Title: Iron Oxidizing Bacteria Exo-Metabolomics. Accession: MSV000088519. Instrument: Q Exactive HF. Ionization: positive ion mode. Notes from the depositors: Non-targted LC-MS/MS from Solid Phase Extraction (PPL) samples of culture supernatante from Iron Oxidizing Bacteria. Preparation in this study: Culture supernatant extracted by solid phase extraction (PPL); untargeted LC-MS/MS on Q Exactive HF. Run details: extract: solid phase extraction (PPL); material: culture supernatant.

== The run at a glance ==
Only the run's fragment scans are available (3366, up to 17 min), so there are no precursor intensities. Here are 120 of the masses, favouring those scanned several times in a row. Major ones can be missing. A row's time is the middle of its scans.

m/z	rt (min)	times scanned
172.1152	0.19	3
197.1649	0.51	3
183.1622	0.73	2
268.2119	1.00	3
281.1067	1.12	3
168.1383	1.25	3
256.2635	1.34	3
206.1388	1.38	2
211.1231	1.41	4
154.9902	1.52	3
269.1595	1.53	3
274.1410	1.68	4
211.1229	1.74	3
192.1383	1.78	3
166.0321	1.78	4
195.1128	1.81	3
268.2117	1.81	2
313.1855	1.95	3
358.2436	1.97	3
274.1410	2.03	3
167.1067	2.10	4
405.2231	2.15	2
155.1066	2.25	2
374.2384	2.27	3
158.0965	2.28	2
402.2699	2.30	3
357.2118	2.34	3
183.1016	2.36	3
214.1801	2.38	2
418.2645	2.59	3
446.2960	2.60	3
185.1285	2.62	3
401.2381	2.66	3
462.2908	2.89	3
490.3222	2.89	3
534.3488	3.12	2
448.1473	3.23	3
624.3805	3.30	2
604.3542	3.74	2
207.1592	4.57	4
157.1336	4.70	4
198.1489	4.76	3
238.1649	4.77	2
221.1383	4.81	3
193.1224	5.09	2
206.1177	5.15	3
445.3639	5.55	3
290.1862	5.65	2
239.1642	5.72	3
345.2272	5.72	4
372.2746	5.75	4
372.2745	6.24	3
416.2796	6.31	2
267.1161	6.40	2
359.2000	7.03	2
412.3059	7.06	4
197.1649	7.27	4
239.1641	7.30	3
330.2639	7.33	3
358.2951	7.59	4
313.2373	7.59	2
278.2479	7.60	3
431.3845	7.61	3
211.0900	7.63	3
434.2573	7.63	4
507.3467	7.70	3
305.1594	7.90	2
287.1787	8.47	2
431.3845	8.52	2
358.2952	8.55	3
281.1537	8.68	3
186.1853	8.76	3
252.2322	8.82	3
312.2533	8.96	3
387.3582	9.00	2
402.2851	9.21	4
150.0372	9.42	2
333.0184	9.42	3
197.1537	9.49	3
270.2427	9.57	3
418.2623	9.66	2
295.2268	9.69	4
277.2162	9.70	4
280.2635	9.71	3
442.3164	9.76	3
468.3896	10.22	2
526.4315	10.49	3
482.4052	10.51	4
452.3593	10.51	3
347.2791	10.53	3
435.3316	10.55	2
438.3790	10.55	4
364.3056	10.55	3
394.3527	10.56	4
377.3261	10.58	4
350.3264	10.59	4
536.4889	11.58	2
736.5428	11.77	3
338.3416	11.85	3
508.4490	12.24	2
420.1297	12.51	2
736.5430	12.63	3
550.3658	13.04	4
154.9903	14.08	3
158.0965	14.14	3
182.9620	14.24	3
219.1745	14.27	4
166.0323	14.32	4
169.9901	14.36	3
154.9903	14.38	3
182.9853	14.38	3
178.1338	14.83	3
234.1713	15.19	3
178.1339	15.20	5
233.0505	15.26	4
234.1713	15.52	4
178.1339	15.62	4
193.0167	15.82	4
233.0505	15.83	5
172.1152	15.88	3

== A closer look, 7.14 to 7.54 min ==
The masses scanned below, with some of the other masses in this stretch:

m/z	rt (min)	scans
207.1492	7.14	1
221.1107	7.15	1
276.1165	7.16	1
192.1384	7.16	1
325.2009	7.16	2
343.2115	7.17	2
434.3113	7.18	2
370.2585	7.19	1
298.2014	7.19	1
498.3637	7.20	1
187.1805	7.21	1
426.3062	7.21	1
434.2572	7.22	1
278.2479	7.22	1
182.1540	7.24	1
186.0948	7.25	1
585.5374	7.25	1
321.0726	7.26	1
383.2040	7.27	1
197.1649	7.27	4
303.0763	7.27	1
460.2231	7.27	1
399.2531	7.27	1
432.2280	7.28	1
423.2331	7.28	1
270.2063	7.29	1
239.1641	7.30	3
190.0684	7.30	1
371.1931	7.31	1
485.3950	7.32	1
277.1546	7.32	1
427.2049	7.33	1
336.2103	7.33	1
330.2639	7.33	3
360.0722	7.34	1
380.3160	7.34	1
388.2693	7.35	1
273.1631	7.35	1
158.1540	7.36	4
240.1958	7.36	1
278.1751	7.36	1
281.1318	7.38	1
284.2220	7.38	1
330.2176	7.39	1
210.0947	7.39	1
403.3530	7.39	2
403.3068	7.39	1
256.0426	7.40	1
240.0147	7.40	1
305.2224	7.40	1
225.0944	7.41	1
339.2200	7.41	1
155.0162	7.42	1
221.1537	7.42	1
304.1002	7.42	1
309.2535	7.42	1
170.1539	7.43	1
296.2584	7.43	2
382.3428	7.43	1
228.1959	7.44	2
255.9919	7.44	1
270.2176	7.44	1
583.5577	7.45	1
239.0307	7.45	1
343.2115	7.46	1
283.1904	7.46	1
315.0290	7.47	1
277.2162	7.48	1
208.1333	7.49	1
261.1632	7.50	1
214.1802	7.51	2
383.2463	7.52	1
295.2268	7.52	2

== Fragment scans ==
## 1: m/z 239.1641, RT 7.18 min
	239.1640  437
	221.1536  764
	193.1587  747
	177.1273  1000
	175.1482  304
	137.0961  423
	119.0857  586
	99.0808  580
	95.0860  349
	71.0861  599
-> Ion formula C14H23O3+; adduct and structure open.
Peak formulas, by exact mass: 239.1640 C14H23O3+ (precursor); 221.1536 C14H21O2+ (loss of H2O); 193.1587 C13H21O+ (loss of CH2O2); 177.1273 C12H17O+ (loss of C2H6O2); 175.1482 C13H19+ (loss of CH2O2 + H2O); 137.0961 C9H13O+; 119.0857 C9H11+; 99.0808 C6H11O+; 95.0860 C7H11+; 71.0861 C5H11+

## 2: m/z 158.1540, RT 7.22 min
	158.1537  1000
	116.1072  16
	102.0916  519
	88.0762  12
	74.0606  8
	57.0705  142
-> Likely formula C9H19NO ([M+H]+, ion C9H20NO+).
Peak formulas, by exact mass: 158.1537 C9H20NO+ (precursor); 102.0916 C5H12NO+ (loss of C4H8); 57.0705 C4H9+

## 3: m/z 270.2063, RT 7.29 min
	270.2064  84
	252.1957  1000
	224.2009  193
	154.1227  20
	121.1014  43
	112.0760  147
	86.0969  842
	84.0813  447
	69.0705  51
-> Likely formula C15H27NO3 ([M+H]+, ion C15H28NO3+).
Ranked candidates for C15H27NO3 [M+H]+: 10-oxo-10-piperidin-1-yldecanoic acid, O=C(O)CCCCCCCCC(=O)N1CCCCC1 (in silico): 0.21; something else: 0.79
Peak formulas, by exact mass: 270.2064 C15H28NO3+ (precursor); 252.1957 C15H26NO2+ (loss of H2O); 224.2009 C14H26NO+ (loss of CH2O2); 121.1014 C9H13+; 112.0760 C6H10NO+; 86.0969 C5H12N+; 84.0813 C5H10N+; 69.0705 C5H9+

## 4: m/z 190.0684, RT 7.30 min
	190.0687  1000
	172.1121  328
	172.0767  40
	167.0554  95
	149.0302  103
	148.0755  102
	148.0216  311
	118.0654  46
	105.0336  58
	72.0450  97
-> Best ion formula, uncertain: C11H12NS+. The call may need more than this one scan.

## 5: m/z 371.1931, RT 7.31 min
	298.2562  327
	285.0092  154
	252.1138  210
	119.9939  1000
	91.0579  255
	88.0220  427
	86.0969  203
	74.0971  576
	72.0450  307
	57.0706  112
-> Fragments with one fitting formula: 86.0969 C5H12N+, 74.0971 C4H12N+, 72.0450 C3H6NO+. Formula candidates: C17H31N4OS2+, score 0.12.

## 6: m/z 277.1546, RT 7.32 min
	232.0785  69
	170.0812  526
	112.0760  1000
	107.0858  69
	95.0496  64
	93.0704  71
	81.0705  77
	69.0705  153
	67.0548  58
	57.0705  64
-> Formula candidates: C15H21N2O3+, score 0.68. Top candidate: [M+H]+ of C15H20N2O3. If C15H21N2O3+: assigned product ions: 170.0812 C8H12NO3+, 112.0760 C6H10NO+, 107.0858 C8H11+, 95.0496 C6H7O+, 93.0704 C7H9+, 81.0705 C6H9+, 69.0705 C5H9+, 67.0548 C5H7+, 57.0705 C4H9+.

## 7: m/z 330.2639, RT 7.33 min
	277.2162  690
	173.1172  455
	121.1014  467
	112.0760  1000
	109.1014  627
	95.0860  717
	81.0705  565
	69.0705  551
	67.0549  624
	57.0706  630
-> Ion formula C18H36NO4+; adduct and structure open.
Peak formulas, by exact mass: 277.2162 C18H29O2+ (loss of 2 H2O + NH3); 173.1172 C9H17O3+; 121.1014 C9H13+; 109.1014 C8H13+; 95.0860 C7H11+; 81.0705 C6H9+; 69.0705 C5H9+; 67.0549 C5H7+; 57.0706 C4H9+

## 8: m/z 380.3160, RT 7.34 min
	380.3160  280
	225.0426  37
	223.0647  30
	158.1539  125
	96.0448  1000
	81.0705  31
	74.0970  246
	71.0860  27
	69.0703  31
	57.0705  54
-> Ion formula C23H42NO3+; adduct and structure open.
Peak formulas, by exact mass: 380.3160 C23H42NO3+ (precursor); 158.1539 C9H20NO+; 96.0448 C5H6NO+; 74.0970 C4H12N+; 57.0705 C4H9+

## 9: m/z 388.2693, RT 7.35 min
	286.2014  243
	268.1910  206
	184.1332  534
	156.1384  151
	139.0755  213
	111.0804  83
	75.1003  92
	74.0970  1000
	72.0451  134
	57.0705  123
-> Likely formula C20H37NO6 ([M+H]+, ion C20H38NO6+).
Peak formulas, by exact mass: 286.2014 C15H28NO4+; 268.1910 C15H26NO3+; 184.1332 C10H18NO2+; 156.1384 C9H18NO+; 139.0755 C8H11O2+; 111.0804 C7H11O+; 74.0970 C4H12N+; 72.0451 C3H6NO+; 57.0705 C4H9+

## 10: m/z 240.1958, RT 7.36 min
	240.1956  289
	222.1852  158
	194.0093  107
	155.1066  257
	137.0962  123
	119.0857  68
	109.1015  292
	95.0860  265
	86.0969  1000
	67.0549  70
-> Ion formula C14H26NO2+; adduct and structure open.
Peak formulas, by exact mass: 240.1956 C14H26NO2+ (precursor); 222.1852 C14H24NO+ (loss of H2O); 155.1066 C9H15O2+ (loss of C5H11N); 137.0962 C9H13O+; 119.0857 C9H11+; 109.1015 C8H13+; 95.0860 C7H11+; 86.0969 C5H12N+; 67.0549 C5H7+

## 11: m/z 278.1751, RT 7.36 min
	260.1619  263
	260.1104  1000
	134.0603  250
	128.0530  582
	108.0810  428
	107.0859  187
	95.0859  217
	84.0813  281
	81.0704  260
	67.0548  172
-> Likely formula C16H23NO3 ([M+H]+, ion C16H24NO3+).
Peak formulas, by exact mass: 134.0603 C8H8NO+; 108.0810 C7H10N+; 107.0859 C8H11+; 95.0859 C7H11+; 84.0813 C5H10N+; 81.0704 C6H9+; 67.0548 C5H7+

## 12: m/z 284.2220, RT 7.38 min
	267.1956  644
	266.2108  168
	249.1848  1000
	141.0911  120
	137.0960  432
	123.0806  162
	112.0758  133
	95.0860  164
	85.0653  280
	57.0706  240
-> [M+NH4]+ of C16H26O3; a weak lead is 5-Butyl-2-furanoctanoic acid, CCCCc1ccc(CCCCCCCC(=O)O)o1 or something close to it.
Ranked candidates for C16H26O3 [M+NH4]+: 5-Butyl-2-furanoctanoic acid, CCCCc1ccc(CCCCCCCC(=O)O)o1: 0.25; 5-Pentyl-2-furanheptanoic acid, CCCCCc1ccc(CCCCCCC(=O)O)o1: 0.06; 3,4-Dimethyl-5-propyl-2-furanheptanoic acid, CCCc1oc(CCCCCCC(=O)O)c(C)c1C: 0.04; something else: 0.65
Peak formulas, by exact mass: 267.1956 C16H27O3+ (loss of NH3); 249.1848 C16H25O2+ (loss of H2O + NH3); 141.0911 C8H13O2+; 137.0960 C9H13O+; 123.0806 C8H11O+; 95.0860 C7H11+; 85.0653 C5H9O+; 57.0706 C4H9+

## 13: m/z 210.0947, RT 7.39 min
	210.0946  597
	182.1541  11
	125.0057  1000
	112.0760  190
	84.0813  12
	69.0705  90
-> Likely formula C11H15NOS ([M+H]+, ion C11H16NOS+).
Ranked candidates for C11H15NOS [M+H]+: (4-methylthiophen-2-yl)-piperidin-1-ylmethanone, Cc1csc(C(=O)N2CCCCC2)c1: 0.16; (5-methylthiophen-2-yl)-piperidin-1-ylmethanone, Cc1ccc(C(=O)N2CCCCC2)s1: 0.04; something else: 0.80
Peak formulas, by exact mass: 210.0946 C11H16NOS+ (precursor); 125.0057 C6H5OS+ (loss of C5H11N); 112.0760 C6H10NO+ (loss of C5H6S); 69.0705 C5H9+

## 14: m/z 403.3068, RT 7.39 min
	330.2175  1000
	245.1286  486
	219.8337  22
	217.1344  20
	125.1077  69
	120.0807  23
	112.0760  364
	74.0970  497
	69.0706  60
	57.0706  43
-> Fragments with one fitting formula: 125.1077 C7H13N2+, 112.0760 C6H10NO+, 74.0970 C4H12N+.

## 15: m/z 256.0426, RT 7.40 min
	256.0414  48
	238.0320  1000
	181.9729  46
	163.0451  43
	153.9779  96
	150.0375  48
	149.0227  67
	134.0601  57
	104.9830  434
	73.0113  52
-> Neutral losses: H2O to 238.0320.

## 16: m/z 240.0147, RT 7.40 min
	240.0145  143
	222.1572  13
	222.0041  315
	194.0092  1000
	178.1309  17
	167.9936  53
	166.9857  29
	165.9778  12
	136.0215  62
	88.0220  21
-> [M+H]+ of C10H9NO2S2; best candidate, uncertain: 2-(1,3-benzothiazol-2-ylsulfanyl)propanoic acid, CC(Sc1nc2ccccc2s1)C(=O)O.
Ranked candidates for C10H9NO2S2 [M+H]+: 2-(1,3-benzothiazol-2-ylsulfanyl)propanoic acid, CC(Sc1nc2ccccc2s1)C(=O)O: 0.55; something else: 0.45
Peak formulas, by exact mass: 240.0145 C10H10NO2S2+ (precursor); 222.0041 C10H8NOS2+ (loss of H2O); 194.0092 C9H8NS2+ (loss of CH2O2); 167.9936 C7H6NS2+ (loss of C3H4O2); 136.0215 C7H6NS+

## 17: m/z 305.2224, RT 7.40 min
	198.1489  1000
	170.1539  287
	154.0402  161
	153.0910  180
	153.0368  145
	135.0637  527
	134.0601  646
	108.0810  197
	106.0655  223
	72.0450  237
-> [M+H]+ of C18H28N2O2; a weak lead is N,N,N'-trimethyl-N'-phenylnonanediamide, CN(C)C(=O)CCCCCCCC(=O)N(C)c1ccccc1 or something close to it.
Ranked candidates for C18H28N2O2 [M+H]+: N,N,N'-trimethyl-N'-phenylnonanediamide, CN(C)C(=O)CCCCCCCC(=O)N(C)c1ccccc1: 0.37; something else: 0.63
Peak formulas, by exact mass: 198.1489 C11H20NO2+; 170.1539 C10H20NO+; 153.0910 C9H13O2+; 134.0601 C8H8NO+; 108.0810 C7H10N+; 106.0655 C7H8N+; 72.0450 C3H6NO+

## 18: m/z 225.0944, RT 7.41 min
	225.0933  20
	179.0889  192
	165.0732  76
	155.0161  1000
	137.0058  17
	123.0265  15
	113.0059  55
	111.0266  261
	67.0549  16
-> Ion formula C12H17O2S+; adduct and structure open.
Peak formulas, by exact mass: 225.0933 C12H17O2S+ (precursor); 179.0889 C11H15S+ (loss of CH2O2); 165.0732 C10H13S+ (loss of C2H4O2); 155.0161 C7H7O2S+ (loss of C5H10); 113.0059 C5H5OS+; 111.0266 C6H7S+

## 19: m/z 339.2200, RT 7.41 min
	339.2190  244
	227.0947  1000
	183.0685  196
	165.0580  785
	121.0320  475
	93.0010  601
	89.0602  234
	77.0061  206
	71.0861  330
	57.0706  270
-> Likely formula C16H34O5S ([M+H]+, ion C16H35O5S+).
Peak formulas, by exact mass: 339.2190 C16H35O5S+ (precursor); 227.0947 C8H19O5S+; 183.0685 C6H15O4S+; 165.0580 C6H13O3S+; 121.0320 C4H9O2S+; 93.0010 C2H5O2S+; 89.0602 C4H9O2+; 77.0061 C2H5OS+; 71.0861 C5H11+; 57.0706 C4H9+

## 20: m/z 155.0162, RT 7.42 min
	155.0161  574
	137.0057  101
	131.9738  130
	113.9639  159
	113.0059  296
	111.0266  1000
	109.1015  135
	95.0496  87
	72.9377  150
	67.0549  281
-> Ion formula C7H7O2S+; adduct and structure open.
Peak formulas, by exact mass: 155.0161 C7H7O2S+ (precursor); 137.0057 C7H5OS+ (loss of H2O); 113.0059 C5H5OS+ (loss of C2H2O); 111.0266 C6H7S+ (loss of CO2); 95.0496 C6H7O+ (loss of COS); 67.0549 C5H7+ (loss of C2O2S)

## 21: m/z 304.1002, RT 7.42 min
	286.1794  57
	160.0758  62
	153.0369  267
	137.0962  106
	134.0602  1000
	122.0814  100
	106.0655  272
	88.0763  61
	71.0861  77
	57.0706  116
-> Likely formula C16H17NO3S ([M+H]+, ion C16H18NO3S+).
Peak formulas, by exact mass: 160.0758 C10H10NO+; 153.0369 C8H9OS+; 137.0962 C9H13O+; 134.0602 C8H8NO+; 122.0814 C4H12NO3+; 106.0655 C7H8N+; 88.0763 C4H10NO+; 71.0861 C5H11+; 57.0706 C4H9+

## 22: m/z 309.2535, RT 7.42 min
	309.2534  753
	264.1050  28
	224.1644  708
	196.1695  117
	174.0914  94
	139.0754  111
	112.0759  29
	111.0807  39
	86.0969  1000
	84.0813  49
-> [M+H]+ of C18H32N2O2; best candidate, uncertain: 1,8-di(piperidin-1-yl)octane-1,8-dione, O=C(CCCCCCC(=O)N1CCCCC1)N1CCCCC1.
Ranked candidates for C18H32N2O2 [M+H]+: 1,8-di(piperidin-1-yl)octane-1,8-dione, O=C(CCCCCCC(=O)N1CCCCC1)N1CCCCC1: 0.55; something else: 0.45
Peak formulas, by exact mass: 309.2534 C18H33N2O2+ (precursor); 224.1644 C13H22NO2+ (loss of C5H11N); 196.1695 C12H22NO+; 139.0754 C8H11O2+; 86.0969 C5H12N+; 84.0813 C5H10N+

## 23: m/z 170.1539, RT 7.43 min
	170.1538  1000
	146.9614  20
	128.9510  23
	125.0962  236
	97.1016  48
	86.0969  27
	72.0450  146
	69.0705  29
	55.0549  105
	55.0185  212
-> A weak lead: FA 8:1 amide of dimethylamine, C10H19NO, [M+H]+.
Peak formulas, by exact mass: 170.1538 C10H20NO+ (precursor); 125.0962 C8H13O+ (loss of C2H7N); 97.1016 C7H13+ (loss of C3H7NO); 86.0969 C5H12N+ (loss of C5H8O); 72.0450 C3H6NO+ (loss of C7H14); 69.0705 C5H9+; 55.0549 C4H7+; 55.0185 C3H3O+

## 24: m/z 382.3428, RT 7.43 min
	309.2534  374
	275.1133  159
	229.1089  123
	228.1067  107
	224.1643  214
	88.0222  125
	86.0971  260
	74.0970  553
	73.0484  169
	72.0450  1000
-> Fragments with one fitting formula: 86.0971 C5H12N+, 74.0970 C4H12N+, 72.0450 C3H6NO+.

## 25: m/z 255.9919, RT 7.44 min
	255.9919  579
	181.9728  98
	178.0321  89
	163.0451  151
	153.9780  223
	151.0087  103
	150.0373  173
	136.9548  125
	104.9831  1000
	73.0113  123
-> Best ion formula, uncertain: C10H10NOS3+.
Peak formulas, by exact mass: 255.9919 C10H10NOS3+ (precursor); 181.9728 C7H4NOS2+ (loss of C3H6S); 178.0321 C9H8NOS+ (loss of CH2S2); 163.0451 C9H9NS+•; 153.9780 C6H4NS2+; 151.0087 C7H5NOS+•; 150.0373 C8H8NS+; 104.9831 C3H5S2+; 73.0113 C3H5S+

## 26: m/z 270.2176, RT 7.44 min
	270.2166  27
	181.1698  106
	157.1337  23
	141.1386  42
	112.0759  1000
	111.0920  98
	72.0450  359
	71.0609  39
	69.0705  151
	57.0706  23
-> Best ion formula, uncertain: C14H28N3O2+.
Peak formulas, by exact mass: 270.2166 C14H28N3O2+ (precursor); 181.1698 C11H21N2+ (loss of C3H7NO2); 141.1386 C8H17N2+; 112.0759 C6H10NO+; 111.0920 C6H11N2+; 72.0450 C3H6NO+; 69.0705 C5H9+

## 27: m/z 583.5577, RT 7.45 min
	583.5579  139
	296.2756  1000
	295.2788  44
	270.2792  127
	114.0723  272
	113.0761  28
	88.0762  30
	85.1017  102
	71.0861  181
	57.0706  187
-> Fragments with one fitting formula: 85.1017 C6H13+, 71.0861 C5H11+.

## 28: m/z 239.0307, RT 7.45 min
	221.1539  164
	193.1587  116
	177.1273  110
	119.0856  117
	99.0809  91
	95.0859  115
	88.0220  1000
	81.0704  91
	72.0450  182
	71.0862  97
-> Formula candidates: C10H11N2OS2+, score 0.80. Top candidate: [M+H]+ of C10H10N2OS2. If C10H11N2OS2+: assigned ions: 119.0856 C9H11+, 88.0220 C3H6NS+, 81.0704 C6H9+, 72.0450 C3H6NO+.

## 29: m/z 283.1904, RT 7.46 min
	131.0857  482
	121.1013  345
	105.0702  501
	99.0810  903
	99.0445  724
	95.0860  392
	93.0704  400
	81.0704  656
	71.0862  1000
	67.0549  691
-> Ion formula C16H27O4+; adduct and structure open.
Peak formulas, by exact mass: 131.0857 C10H11+; 121.1013 C9H13+; 105.0702 C8H9+; 99.0810 C6H11O+; 99.0445 C5H7O2+; 95.0860 C7H11+; 93.0704 C7H9+; 81.0704 C6H9+; 71.0862 C5H11+; 67.0549 C5H7+

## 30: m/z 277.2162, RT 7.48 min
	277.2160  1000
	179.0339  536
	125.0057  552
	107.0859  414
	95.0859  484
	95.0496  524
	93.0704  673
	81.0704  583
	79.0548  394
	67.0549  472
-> Ion formula C18H29O2+; adduct and structure open.
Peak formulas, by exact mass: 277.2160 C18H29O2+ (precursor); 107.0859 C8H11+; 95.0859 C7H11+; 95.0496 C6H7O+; 93.0704 C7H9+; 81.0704 C6H9+; 79.0548 C6H7+; 67.0549 C5H7+

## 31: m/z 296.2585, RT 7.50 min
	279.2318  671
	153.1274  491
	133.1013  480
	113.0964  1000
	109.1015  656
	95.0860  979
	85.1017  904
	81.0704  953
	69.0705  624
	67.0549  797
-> Ion formula C18H34NO2+; adduct and structure open.
Peak formulas, by exact mass: 279.2318 C18H31O2+ (loss of NH3); 153.1274 C10H17O+; 133.1013 C10H13+; 113.0964 C7H13O+; 109.1015 C8H13+; 95.0860 C7H11+; 85.1017 C6H13+; 81.0704 C6H9+; 69.0705 C5H9+; 67.0549 C5H7+

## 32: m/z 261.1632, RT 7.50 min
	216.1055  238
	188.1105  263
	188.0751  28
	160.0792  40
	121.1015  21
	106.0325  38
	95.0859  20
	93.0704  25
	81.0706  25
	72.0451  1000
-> Neutral losses: C2H7N to 216.1055. Formula candidates: C12H25N2O2S+, score 0.85. Top candidate: [M+H]+ of C12H24N2O2S. If C12H25N2O2S+: assigned product ions: 216.1055 C10H18NO2S+, 188.1105 C9H18NOS+, 72.0451 C3H6NO+.

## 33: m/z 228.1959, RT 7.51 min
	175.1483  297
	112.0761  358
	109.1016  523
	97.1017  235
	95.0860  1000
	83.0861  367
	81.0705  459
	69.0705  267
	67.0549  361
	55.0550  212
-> Ion formula C13H26NO2+; adduct and structure open. Likely class: Fatty Acyls.
Peak formulas, by exact mass: 175.1483 C13H19+ (loss of 2 H2O + NH3); 112.0761 C6H10NO+; 109.1016 C8H13+; 97.1017 C7H13+; 95.0860 C7H11+; 83.0861 C6H11+; 81.0705 C6H9+; 69.0705 C5H9+; 67.0549 C5H7+; 55.0550 C4H7+

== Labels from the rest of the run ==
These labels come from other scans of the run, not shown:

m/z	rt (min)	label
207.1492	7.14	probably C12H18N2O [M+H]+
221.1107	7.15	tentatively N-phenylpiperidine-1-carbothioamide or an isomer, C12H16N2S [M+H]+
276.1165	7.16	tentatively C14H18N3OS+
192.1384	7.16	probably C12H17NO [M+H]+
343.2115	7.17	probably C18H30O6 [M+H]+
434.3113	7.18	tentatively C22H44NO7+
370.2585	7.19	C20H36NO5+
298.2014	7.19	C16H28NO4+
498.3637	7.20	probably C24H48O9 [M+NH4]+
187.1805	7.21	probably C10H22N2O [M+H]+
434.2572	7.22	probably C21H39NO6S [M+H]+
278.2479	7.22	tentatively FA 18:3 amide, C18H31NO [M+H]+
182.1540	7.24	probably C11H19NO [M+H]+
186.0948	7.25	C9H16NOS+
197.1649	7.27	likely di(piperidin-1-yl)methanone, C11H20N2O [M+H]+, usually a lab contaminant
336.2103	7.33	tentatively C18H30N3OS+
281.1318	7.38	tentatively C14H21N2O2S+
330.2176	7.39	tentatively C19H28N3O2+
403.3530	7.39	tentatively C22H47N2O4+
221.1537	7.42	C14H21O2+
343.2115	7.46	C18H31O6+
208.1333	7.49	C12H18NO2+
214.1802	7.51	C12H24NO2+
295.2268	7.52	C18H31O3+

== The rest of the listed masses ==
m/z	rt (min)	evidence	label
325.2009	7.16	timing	probably [M+H-H2O]+ of the molecule that gives 343.2115 (C18H30O6)
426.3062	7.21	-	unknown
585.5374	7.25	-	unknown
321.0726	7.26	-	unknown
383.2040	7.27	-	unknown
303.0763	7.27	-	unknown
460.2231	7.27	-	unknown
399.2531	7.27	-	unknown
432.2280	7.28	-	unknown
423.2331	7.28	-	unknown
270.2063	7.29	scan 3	probably C15H27NO3 [M+H]+
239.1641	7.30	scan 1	C14H23O3+
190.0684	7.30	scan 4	tentatively C11H12NS+
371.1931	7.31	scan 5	unknown
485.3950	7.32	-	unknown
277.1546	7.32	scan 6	unknown
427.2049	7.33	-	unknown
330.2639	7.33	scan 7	C18H36NO4+
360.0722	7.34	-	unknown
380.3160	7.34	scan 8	C23H42NO3+
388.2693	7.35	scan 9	probably C20H37NO6 [M+H]+
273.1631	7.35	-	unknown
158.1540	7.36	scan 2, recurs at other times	probably C9H19NO [M+H]+ (perhaps background, or a peak's tail)
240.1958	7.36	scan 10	C14H26NO2+
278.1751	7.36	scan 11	probably C16H23NO3 [M+H]+
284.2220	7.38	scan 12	tentatively 5-Butyl-2-furanoctanoic acid or an isomer, C16H26O3 [M+NH4]+
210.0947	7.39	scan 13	probably C11H15NOS [M+H]+
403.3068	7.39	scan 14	unknown
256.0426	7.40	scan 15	unknown
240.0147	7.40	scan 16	tentatively 2-(1,3-benzothiazol-2-ylsulfanyl)propanoic acid, C10H9NO2S2 [M+H]+
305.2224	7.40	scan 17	tentatively N,N,N'-trimethyl-N'-phenylnonanediamide or an isomer, C18H28N2O2 [M+H]+
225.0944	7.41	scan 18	C12H17O2S+
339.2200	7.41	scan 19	probably C16H34O5S [M+H]+
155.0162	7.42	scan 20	C7H7O2S+
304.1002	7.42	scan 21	probably C16H17NO3S [M+H]+
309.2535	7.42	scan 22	tentatively 1,8-di(piperidin-1-yl)octane-1,8-dione, C18H32N2O2 [M+H]+
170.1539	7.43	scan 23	tentatively FA 8:1 amide of dimethylamine, C10H19NO [M+H]+
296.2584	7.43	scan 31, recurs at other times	C18H34NO2+ (perhaps background, or a peak's tail)
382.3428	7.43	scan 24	unknown
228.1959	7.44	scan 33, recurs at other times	C13H26NO2+ (perhaps background, or a peak's tail)
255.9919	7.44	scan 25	tentatively C10H10NOS3+
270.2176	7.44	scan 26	tentatively C14H28N3O2+
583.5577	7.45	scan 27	unknown
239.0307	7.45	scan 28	unknown
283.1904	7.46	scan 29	C16H27O4+
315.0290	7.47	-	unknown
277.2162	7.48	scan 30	C18H29O2+
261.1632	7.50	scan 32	unknown
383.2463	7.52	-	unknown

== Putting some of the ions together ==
- At 7.17 min, 2 masses probably come from one molecule, C18H30O6: 343.2115 [M+H]+ and 325.2009 [M+H-H2O]+.